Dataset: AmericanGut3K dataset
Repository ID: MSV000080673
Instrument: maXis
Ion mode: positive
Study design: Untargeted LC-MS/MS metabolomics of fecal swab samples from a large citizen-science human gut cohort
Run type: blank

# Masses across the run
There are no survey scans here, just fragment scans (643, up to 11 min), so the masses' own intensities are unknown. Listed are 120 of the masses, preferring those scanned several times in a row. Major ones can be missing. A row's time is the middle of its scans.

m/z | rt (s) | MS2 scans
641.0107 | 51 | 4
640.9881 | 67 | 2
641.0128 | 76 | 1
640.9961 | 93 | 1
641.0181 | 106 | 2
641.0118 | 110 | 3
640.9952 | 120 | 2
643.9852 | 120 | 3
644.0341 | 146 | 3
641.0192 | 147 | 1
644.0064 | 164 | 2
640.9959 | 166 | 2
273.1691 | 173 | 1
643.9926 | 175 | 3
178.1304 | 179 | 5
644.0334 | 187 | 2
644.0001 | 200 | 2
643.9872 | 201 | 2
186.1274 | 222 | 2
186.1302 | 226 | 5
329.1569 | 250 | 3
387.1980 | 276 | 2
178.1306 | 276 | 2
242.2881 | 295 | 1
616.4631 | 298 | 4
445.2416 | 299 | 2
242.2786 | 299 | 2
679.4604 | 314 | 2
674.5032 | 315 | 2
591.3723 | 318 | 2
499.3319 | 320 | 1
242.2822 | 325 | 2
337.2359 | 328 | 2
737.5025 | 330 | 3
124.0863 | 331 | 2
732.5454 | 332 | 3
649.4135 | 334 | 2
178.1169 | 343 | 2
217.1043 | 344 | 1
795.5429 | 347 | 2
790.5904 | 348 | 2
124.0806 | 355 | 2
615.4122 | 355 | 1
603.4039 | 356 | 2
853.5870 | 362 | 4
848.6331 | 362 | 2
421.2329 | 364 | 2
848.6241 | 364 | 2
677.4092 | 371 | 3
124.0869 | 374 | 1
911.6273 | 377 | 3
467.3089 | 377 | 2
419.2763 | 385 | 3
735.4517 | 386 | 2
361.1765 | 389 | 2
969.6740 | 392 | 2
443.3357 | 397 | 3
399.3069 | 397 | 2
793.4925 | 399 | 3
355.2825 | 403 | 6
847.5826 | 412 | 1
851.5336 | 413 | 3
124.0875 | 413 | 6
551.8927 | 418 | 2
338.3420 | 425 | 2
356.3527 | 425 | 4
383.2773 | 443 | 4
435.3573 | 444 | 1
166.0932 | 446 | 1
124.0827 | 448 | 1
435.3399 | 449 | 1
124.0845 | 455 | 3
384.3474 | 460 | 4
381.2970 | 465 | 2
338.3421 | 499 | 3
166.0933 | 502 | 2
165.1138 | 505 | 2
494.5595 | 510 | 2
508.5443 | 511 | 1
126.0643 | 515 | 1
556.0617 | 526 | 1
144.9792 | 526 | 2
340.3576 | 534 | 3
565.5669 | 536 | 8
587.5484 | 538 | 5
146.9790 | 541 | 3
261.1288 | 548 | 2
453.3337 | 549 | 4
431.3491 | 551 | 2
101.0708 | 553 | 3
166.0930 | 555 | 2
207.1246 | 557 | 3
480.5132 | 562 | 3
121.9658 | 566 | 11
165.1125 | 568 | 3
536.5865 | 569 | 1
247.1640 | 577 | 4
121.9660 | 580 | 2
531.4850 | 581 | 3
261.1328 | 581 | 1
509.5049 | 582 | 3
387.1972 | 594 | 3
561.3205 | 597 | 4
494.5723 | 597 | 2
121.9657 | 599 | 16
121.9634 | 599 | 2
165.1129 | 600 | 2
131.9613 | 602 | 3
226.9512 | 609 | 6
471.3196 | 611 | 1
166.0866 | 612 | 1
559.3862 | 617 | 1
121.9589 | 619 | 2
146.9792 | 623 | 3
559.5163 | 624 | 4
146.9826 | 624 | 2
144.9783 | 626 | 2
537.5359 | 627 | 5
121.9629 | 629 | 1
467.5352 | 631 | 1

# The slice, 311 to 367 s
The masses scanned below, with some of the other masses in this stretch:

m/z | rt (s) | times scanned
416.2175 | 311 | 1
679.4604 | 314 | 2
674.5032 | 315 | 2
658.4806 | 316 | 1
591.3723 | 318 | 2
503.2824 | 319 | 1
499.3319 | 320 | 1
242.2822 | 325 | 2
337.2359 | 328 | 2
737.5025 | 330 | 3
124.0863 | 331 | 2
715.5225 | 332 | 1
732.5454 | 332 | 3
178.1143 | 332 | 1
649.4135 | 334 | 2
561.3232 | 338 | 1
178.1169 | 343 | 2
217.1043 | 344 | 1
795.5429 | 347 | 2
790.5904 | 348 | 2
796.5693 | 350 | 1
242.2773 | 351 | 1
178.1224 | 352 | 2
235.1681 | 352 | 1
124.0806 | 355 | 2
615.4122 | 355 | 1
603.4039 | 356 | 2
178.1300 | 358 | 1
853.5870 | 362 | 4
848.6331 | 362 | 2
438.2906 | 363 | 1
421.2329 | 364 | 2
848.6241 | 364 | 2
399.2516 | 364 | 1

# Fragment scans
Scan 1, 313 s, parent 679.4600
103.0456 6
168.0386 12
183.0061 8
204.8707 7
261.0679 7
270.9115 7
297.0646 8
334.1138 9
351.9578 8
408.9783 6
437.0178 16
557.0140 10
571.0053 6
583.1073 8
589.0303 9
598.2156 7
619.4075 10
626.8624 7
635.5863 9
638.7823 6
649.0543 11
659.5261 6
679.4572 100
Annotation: Tentative composition C33H68NaO12+. Another ion of the same compound would help confirm this.

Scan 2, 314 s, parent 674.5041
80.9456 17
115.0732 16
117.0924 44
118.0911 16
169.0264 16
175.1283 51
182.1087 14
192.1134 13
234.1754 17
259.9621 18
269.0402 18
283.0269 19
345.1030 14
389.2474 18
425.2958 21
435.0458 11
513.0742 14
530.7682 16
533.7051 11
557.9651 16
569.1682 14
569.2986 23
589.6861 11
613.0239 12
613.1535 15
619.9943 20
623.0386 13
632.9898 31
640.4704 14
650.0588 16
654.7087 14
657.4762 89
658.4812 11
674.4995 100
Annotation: The ion is C33H72NO12+. This scan alone may not settle the call. Much of the strong signal is not assigned to this ion.

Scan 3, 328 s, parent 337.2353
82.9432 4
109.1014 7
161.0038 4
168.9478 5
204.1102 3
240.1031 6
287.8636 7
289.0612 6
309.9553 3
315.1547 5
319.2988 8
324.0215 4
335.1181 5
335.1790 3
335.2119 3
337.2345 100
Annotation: Tentative composition C20H33O4+. This scan alone may not settle the call.

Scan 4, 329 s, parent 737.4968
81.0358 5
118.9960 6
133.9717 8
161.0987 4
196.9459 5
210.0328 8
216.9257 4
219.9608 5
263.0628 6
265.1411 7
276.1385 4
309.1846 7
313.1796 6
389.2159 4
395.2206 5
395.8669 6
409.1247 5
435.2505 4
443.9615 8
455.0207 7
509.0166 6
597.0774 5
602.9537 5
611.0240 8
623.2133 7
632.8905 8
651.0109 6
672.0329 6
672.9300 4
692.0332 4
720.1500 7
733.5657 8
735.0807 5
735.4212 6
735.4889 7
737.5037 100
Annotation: Tentative composition C36H74NaO13+. Another ion of the same compound would help confirm this.

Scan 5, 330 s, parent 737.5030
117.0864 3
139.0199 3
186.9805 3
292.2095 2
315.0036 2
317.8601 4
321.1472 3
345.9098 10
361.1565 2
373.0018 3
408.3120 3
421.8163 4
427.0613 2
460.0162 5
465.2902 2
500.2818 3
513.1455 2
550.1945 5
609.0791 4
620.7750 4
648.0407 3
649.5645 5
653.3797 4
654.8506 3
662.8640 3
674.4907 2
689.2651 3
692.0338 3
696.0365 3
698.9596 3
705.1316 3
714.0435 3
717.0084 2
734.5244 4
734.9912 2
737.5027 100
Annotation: The ion is C36H74NaO13+. Another ion of the same compound would help confirm this.

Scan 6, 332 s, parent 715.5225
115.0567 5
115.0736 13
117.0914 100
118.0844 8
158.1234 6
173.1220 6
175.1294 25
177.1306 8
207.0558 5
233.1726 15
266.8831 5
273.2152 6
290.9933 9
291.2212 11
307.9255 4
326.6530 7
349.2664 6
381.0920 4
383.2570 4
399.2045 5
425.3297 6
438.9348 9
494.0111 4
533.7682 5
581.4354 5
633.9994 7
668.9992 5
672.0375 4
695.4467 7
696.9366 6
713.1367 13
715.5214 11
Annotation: [M+H]+ of C36H74O13, probably PPG (12), CC(O)COC(C)COC(C)COC(C)COC(C)COC(C)COC(C)COC(C)COC(C)COC(C)COC(C)COC(C)CO. (p = 0.79).
Possible structures for C36H74O13 [M+H]+ (probability): PPG (12), CC(O)COC(C)COC(C)COC(C)COC(C)COC(C)COC(C)COC(C)COC(C)COC(C)COC(C)COC(C)CO: 0.79; not listed: 0.21
Fragment ions: m/z 117.0914 C6H13O2+; m/z 383.2570 C25H35O3+; m/z 715.5214 C36H75O13+ precursor

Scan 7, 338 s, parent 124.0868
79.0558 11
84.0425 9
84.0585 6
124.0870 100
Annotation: The ion is C6H10N3+. This scan alone may not settle the call.

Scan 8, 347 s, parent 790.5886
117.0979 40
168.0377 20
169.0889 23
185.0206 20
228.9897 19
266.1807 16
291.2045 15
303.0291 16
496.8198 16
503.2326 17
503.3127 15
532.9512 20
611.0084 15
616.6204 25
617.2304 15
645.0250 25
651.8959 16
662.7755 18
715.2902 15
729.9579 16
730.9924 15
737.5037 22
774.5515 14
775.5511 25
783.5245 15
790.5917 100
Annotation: Tentative composition C39H84NO14+. This scan alone may not settle the call. Much of the strong signal is not assigned to this ion.

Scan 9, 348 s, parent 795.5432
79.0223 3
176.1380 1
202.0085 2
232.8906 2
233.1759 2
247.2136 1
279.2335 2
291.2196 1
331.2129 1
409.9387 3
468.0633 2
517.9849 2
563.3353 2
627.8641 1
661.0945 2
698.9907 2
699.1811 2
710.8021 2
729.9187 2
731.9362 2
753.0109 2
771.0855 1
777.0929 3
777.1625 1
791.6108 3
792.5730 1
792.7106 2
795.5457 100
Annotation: Tentative composition C39H80NaO14+. Another ion of the same compound would help confirm this.

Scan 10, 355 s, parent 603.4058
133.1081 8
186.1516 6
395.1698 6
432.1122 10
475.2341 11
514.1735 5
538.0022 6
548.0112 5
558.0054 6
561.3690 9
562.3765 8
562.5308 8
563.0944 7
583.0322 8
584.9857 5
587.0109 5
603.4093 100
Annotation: Tentative composition C30H60NaO10+. Another ion of the same compound would help confirm this.

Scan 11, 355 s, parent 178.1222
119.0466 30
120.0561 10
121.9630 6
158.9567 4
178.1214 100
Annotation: Tentative composition C11H16NO+.

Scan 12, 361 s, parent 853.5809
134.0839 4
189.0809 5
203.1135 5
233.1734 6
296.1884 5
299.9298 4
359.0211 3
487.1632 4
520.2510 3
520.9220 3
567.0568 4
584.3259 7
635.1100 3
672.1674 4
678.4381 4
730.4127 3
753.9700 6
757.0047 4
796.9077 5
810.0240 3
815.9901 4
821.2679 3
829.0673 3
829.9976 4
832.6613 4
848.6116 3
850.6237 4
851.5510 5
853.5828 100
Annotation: Tentative composition C42H86NaO15+. Another ion of the same compound would help confirm this.

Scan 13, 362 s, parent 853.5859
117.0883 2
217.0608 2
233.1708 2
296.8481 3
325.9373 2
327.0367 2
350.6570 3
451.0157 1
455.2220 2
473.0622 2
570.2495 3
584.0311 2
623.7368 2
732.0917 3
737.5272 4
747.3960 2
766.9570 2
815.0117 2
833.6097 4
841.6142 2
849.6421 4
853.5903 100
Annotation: Tentative composition C42H86NaO15+. Another ion of the same compound would help confirm this.

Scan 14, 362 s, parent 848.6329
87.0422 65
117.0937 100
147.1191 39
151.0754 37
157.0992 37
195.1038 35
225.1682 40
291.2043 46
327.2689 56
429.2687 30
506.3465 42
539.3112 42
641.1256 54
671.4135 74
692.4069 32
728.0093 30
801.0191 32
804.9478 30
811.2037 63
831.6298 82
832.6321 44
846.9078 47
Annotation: Tentative composition C42H90NO15+. This scan alone may not settle the call. Much of the strong signal is not assigned to this ion.

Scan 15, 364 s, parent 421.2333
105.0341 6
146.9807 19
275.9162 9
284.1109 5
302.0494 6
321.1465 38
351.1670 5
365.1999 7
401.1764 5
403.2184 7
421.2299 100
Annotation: The ion is C18H39NaO7P+. This scan alone may not settle the call.

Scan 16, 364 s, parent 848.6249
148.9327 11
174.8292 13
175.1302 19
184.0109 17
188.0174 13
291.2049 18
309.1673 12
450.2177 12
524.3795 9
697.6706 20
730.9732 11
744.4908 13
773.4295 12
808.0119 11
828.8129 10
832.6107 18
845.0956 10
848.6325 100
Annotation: Tentative composition C42H90NO15+. This scan alone may not settle the call.

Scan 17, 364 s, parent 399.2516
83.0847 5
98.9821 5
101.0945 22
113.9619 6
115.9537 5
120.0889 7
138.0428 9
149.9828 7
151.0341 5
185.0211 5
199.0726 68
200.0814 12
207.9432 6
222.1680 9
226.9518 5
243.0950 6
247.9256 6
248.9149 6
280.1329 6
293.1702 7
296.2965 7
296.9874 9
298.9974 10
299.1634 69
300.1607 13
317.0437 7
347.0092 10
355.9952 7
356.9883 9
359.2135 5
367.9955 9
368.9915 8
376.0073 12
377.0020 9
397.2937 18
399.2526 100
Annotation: The ion is C18H40O7P+.

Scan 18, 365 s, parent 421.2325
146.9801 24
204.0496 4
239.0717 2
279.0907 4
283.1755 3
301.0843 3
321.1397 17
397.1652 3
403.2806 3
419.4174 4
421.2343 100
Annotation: The ion is C18H39NaO7P+. This scan alone may not settle the call.

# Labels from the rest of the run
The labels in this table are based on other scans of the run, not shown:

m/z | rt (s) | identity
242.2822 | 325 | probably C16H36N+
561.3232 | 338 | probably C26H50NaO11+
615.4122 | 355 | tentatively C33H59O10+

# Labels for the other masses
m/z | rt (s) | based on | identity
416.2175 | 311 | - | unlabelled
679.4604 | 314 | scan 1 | tentatively C33H68NaO12+
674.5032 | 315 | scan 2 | probably C33H72NO12+ (the spectrum may be mixed)
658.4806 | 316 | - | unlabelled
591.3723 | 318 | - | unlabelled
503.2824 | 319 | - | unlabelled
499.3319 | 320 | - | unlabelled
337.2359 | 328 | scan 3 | tentatively C20H33O4+
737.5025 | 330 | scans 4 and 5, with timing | probably [M+Na]+ of the molecule that gives 715.5225 (likely PPG (12)), usually a lab contaminant
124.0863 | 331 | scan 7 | probably C6H10N3+
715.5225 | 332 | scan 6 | likely PPG (12), C36H74O13 [M+H]+, usually a lab contaminant
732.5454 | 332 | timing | probably [M+NH4]+ of the molecule that gives 715.5225 (likely PPG (12)), usually a lab contaminant
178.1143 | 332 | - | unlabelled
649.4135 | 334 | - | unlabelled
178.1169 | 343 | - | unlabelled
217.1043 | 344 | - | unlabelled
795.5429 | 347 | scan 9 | tentatively C39H80NaO14+
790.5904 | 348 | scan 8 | tentatively C39H84NO14+ (the spectrum may be mixed)
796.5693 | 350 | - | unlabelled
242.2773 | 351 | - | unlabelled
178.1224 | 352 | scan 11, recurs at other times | tentatively C11H16NO+ (perhaps background, or a peak's tail)
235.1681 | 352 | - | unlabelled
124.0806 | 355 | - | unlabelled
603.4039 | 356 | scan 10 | tentatively C30H60NaO10+
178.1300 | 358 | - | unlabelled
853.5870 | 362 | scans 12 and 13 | tentatively C42H86NaO15+
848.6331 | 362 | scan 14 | tentatively C42H90NO15+ (the spectrum may be mixed)
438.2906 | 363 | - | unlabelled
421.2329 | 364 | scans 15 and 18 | probably C18H39NaO7P+
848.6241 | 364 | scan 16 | tentatively C42H90NO15+
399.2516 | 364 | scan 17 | probably C18H40O7P+

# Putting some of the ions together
- At 332 s, 3 masses probably come from one molecule, likely PPG (12) (C36H74O13), usually a lab contaminant: 715.5225 [M+H]+, 737.5025 [M+Na]+ and 732.5454 [M+NH4]+.